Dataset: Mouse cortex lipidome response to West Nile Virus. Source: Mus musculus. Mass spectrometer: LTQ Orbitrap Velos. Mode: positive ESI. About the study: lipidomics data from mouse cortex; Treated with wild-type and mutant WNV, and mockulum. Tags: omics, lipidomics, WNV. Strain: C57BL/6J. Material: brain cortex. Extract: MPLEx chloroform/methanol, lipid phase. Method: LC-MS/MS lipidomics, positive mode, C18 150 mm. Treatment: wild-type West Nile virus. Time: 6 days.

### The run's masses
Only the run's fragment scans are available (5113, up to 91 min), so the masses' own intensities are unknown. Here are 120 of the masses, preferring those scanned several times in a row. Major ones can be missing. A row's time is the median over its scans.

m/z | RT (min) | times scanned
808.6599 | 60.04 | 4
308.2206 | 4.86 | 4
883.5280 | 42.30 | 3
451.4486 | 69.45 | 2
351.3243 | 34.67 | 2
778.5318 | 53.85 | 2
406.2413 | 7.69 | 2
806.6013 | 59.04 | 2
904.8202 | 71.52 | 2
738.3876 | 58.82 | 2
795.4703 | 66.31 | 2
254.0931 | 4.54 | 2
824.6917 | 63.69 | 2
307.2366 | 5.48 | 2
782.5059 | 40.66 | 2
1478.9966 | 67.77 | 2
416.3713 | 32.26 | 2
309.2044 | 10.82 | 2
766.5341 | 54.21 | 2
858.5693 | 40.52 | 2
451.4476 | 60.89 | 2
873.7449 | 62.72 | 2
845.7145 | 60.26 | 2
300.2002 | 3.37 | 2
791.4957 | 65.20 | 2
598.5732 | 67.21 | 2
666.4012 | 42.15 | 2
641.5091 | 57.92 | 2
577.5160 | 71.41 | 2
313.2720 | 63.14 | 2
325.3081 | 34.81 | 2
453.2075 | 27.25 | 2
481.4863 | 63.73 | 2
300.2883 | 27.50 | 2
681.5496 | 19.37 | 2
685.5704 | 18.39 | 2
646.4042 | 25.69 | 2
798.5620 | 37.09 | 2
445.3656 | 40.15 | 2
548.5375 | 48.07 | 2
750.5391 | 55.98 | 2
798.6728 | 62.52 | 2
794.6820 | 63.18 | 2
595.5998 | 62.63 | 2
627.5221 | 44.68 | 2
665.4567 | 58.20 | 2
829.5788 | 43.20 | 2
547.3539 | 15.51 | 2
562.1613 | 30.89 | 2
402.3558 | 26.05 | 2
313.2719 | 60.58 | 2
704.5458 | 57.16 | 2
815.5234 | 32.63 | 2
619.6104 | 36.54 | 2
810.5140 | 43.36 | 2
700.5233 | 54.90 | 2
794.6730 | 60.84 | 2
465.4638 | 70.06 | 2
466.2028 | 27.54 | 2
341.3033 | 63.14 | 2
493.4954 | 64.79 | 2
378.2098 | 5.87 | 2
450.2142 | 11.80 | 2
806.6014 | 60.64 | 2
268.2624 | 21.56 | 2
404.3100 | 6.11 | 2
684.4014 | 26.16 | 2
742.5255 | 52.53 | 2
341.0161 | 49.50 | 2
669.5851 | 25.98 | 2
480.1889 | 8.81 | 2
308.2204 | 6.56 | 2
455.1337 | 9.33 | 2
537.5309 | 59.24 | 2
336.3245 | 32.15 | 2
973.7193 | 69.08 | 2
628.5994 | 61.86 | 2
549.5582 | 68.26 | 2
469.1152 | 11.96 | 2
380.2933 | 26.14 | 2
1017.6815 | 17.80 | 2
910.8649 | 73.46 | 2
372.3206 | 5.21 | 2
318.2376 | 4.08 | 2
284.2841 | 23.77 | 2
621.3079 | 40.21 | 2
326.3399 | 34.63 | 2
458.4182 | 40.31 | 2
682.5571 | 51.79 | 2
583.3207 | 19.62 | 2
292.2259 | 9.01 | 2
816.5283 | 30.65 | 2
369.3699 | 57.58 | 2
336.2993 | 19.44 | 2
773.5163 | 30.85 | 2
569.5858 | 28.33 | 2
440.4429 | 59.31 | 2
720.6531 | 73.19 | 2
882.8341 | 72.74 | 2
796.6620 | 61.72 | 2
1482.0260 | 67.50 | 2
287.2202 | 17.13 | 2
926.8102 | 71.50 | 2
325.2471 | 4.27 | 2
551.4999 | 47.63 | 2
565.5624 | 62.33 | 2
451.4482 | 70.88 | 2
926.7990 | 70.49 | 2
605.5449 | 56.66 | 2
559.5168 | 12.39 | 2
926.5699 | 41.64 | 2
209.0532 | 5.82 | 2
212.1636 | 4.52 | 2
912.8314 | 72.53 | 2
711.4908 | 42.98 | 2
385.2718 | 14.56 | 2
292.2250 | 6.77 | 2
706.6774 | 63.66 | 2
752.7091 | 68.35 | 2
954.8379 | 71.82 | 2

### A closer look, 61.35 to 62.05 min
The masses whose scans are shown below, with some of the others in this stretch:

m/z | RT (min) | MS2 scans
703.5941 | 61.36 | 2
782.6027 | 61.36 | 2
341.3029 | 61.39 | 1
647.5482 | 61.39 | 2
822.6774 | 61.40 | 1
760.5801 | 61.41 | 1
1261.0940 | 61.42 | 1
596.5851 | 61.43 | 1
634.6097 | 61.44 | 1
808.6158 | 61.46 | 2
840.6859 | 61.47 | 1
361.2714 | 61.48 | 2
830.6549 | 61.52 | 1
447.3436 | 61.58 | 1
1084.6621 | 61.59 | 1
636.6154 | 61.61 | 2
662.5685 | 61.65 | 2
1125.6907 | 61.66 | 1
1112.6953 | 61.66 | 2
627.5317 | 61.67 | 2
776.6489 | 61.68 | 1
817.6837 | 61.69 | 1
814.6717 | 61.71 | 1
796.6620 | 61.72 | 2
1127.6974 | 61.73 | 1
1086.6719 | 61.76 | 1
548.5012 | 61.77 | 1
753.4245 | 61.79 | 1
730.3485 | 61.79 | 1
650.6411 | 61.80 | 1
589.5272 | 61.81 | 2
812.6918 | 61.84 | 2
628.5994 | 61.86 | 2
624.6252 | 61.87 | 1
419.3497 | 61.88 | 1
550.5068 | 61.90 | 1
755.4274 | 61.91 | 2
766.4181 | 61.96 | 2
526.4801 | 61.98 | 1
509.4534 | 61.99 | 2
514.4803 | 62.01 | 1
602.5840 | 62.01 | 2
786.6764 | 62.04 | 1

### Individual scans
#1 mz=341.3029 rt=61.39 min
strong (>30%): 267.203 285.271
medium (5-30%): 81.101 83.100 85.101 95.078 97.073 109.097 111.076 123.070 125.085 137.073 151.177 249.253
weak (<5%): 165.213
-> Best ion formula, uncertain: C21H41O3+. This scan alone may not settle the call. Some main peaks are unassigned, so the spectrum may be mixed.

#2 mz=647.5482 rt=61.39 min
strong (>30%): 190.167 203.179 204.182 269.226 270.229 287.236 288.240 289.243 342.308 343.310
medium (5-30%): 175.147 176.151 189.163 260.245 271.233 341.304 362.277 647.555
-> No annotation.

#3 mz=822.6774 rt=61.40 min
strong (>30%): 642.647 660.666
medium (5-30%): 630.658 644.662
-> Ion formula C49H92NO8+; adduct and structure open. This scan alone may not settle the call.

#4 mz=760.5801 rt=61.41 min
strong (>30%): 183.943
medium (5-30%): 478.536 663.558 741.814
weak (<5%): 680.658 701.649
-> Ion formula C42H83NO8P+; adduct and structure open. This scan alone may not settle the call.

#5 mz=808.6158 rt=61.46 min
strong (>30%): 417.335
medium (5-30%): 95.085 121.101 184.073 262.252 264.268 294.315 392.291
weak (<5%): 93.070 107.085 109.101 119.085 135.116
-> Ion formula C47H87NO7P+; adduct and structure open. (p = 0.98). Likely class: Glycerophospholipids.
Fragment ions:
  m/z 417.335 C27H45O3+
  m/z 392.291 C20H43NO4P+
  m/z 294.315 C20H40N+
  m/z 264.268 C18H34N+
  m/z 262.252 C18H32N+
  m/z 184.073 C5H15NO4P+
  m/z 135.116 C10H15+
  m/z 121.101 C9H13+
  m/z 119.085 C9H11+
  m/z 109.101 C8H13+
  m/z 107.085 C8H11+
  m/z 95.085 C7H11+
  m/z 93.070 C7H9+

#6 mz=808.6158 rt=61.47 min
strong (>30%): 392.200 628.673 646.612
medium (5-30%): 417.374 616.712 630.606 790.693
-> Ion formula C47H87NO7P+; adduct and structure open. (p = 0.96). Likely class: Glycerophospholipids. This scan alone may not settle the call.
Fragment ions:
  m/z 646.612 C42H80NO3+
  m/z 628.673 C44H86N+

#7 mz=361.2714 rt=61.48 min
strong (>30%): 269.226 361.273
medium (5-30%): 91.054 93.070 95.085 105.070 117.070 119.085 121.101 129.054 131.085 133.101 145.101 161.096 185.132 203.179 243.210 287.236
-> Tentatively the lipid MG 20:4 (C23H38O4, [M+H-H2O]+). (p = 0.68).
Fragment ions:
  m/z 361.273 C23H37O3+ (precursor)
  m/z 287.236 C20H31O+ loss of C3H6O2
  m/z 269.226 C20H29+ loss of C3H8O3
  m/z 243.210 C18H27+
  m/z 203.179 C15H23+
  m/z 185.132 C14H17+
  m/z 161.096 C11H13O+
  m/z 145.101 C11H13+
  m/z 133.101 C10H13+
  m/z 131.085 C10H11+
  m/z 129.054 C6H9O3+
  m/z 121.101 C9H13+
  m/z 119.085 C9H11+
  m/z 117.070 C9H9+
  m/z 105.070 C8H9+
  m/z 95.085 C7H11+
  m/z 93.070 C7H9+
  m/z 91.054 C7H7+

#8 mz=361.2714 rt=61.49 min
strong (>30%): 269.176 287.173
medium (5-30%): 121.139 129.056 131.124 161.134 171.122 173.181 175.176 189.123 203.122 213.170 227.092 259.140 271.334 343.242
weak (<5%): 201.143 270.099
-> Ion formula C23H37O3+; adduct and structure open. This scan alone may not settle the call. Some main peaks are unassigned, so the spectrum may be mixed.

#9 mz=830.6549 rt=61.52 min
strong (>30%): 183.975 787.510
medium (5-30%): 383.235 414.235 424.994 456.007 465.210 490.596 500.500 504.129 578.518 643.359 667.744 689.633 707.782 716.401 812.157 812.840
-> Best ion formula, uncertain: C47H93NO8P+. This scan alone may not settle the call.

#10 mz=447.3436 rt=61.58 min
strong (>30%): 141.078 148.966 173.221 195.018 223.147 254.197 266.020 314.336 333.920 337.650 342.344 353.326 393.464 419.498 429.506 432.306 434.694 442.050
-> Best ion formula, uncertain: C28H47O4+. This scan alone may not settle the call. Some main peaks are unassigned, so the spectrum may be mixed.

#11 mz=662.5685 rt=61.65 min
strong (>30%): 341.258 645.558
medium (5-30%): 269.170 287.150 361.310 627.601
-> Best ion formula, uncertain: C41H76NO5+. Some main peaks are unassigned, so the spectrum may be mixed.

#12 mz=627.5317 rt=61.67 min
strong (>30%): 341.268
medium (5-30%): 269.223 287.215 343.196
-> Best ion formula, uncertain: C41H71O4+. (p = 0.74).
Fragment ions:
  m/z 341.268 C20H37O4+

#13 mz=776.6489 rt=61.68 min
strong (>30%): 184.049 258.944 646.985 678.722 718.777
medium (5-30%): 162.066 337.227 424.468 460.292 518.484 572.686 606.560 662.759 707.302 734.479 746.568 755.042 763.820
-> Best ion formula, uncertain: C44H91NO7P+. Some main peaks are unassigned, so the spectrum may be mixed.

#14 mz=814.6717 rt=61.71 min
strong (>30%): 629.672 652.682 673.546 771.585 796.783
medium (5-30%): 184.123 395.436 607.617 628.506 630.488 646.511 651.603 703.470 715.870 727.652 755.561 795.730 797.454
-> Best ion formula, uncertain: C47H92NO9+. This ion alone may not settle the call.

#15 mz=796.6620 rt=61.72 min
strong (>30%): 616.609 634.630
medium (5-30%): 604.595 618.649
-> Best ion formula, uncertain: C47H90NO8+.

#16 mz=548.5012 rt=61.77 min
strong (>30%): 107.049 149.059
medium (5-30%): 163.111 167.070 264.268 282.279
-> Best ion formula, uncertain: C35H66NO3+. (p = 0.76).
Fragment ions:
  m/z 282.279 C18H36NO+
  m/z 264.268 C18H34N+
  m/z 167.070 C9H11O3+
  m/z 163.111 C11H15O+
  m/z 149.059 C9H9O2+
  m/z 107.049 C7H7O+

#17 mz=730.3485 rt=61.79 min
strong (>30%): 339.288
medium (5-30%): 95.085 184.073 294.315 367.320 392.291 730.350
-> By mass alone: 95.085 C7H11+. Ranked ion formulas (unconfirmed): C49H48NO5+, score 0.10.

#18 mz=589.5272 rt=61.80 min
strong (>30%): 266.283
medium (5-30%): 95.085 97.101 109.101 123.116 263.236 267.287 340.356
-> Best ion formula, uncertain: C37H69N2O3+. This ion alone may not settle the call. (p = 0.74).
Fragment ions:
  m/z 340.356 C22H46NO+
  m/z 266.283 C18H36N+
  m/z 263.236 C18H31O+
  m/z 123.116 C9H15+
  m/z 109.101 C8H13+
  m/z 97.101 C7H13+
  m/z 95.085 C7H11+

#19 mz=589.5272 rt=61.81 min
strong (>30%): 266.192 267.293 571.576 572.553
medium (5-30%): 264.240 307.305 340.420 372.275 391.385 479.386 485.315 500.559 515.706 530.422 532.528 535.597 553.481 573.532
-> Best ion formula, uncertain: C37H69N2O3+. This ion alone may not settle the call.

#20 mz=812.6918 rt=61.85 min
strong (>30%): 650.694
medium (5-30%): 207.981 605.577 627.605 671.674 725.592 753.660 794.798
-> Ion formula C48H94NO8+; adduct and structure open. This scan alone may not settle the call. (p = 0.93).
Fragment ions:
  m/z 753.660 C46H89O7+ loss of C2H5NO
  m/z 725.592 C43H81O8+ loss of C5H13N

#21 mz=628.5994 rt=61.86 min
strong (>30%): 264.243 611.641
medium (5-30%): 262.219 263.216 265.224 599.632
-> Ion formula C42H78NO2+; adduct and structure open. This scan alone may not settle the call. Some main peaks are unassigned, so the spectrum may be mixed.

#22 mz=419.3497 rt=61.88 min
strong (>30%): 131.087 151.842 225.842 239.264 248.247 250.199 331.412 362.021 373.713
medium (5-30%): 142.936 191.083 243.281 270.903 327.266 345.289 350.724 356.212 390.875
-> Ion formula C27H47O3+; adduct and structure open. This scan alone may not settle the call. Some main peaks are unassigned, so the spectrum may be mixed.

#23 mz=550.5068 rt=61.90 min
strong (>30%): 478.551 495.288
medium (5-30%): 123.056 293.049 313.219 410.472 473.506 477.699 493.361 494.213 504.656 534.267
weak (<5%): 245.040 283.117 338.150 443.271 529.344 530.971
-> Best ion formula, uncertain: C35H66NO3+. The selected precursor is its M+2 isotope peak.

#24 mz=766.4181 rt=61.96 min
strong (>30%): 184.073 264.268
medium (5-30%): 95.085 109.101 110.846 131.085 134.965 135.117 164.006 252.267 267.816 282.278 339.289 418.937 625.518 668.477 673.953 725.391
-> By mass alone: 135.117 C10H15+, 131.085 C10H11+, 109.101 C8H13+, 95.085 C7H11+.

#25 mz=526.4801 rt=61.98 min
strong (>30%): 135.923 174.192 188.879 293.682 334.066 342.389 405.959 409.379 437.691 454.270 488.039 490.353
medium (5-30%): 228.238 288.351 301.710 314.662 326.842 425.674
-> Best ion formula, uncertain: C32H64NO4+. This scan alone may not settle the call. Some main peaks are unassigned, so the spectrum may be mixed.

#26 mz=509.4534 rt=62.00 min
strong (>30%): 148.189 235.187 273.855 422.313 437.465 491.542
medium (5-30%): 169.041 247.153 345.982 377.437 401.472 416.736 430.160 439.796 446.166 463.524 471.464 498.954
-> Best ion formula, uncertain: C32H61O4+. This scan alone may not settle the call. Some main peaks are unassigned, so the spectrum may be mixed.

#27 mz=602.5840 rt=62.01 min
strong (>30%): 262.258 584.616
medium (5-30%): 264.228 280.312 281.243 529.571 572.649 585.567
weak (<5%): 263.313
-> Ion formula C40H76NO2+; adduct and structure open. This scan alone may not settle the call.

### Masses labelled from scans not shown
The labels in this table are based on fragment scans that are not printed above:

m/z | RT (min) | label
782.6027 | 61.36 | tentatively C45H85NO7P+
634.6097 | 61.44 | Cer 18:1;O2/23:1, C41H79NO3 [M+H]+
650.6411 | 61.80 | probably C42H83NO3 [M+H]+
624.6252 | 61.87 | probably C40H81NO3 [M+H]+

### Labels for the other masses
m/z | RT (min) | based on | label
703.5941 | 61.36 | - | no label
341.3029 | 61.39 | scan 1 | tentatively C21H41O3+ (the spectrum may be mixed)
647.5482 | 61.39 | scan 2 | no label
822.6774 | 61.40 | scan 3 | probably C49H92NO8+
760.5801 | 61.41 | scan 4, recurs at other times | probably C42H83NO8P+ (perhaps background, or a peak's tail)
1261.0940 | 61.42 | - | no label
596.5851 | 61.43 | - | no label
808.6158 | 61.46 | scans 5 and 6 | C47H87NO7P+
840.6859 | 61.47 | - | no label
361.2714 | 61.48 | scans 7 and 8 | tentatively MG 20:4, C23H38O4 [M+H-H2O]+
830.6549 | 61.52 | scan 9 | tentatively C47H93NO8P+
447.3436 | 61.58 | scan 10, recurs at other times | tentatively C28H47O4+ (the spectrum may be mixed) (perhaps background, or a peak's tail)
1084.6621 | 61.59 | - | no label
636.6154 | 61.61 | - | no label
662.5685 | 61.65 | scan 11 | tentatively C41H76NO5+ (the spectrum may be mixed)
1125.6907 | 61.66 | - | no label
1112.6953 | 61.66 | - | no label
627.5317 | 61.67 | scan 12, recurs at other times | tentatively C41H71O4+ (perhaps background, or a peak's tail)
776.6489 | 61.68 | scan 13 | tentatively C44H91NO7P+ (the spectrum may be mixed)
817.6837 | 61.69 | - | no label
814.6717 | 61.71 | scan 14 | tentatively C47H92NO9+
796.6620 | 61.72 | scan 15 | tentatively C47H90NO8+
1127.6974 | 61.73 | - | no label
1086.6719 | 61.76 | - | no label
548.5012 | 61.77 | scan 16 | tentatively C35H66NO3+
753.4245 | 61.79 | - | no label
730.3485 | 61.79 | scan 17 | no label
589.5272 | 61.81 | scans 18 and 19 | tentatively C37H69N2O3+
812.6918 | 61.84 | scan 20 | probably C48H94NO8+
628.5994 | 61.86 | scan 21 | probably C42H78NO2+ (the spectrum may be mixed)
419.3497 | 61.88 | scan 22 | probably C27H47O3+ (the spectrum may be mixed)
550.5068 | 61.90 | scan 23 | perhaps an isotope peak of C35H66NO3+
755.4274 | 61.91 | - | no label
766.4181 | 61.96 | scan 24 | no label
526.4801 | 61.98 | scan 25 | tentatively C32H64NO4+ (the spectrum may be mixed)
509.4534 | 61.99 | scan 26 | tentatively C32H61O4+ (the spectrum may be mixed)
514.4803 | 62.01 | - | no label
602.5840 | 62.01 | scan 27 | probably C40H76NO2+
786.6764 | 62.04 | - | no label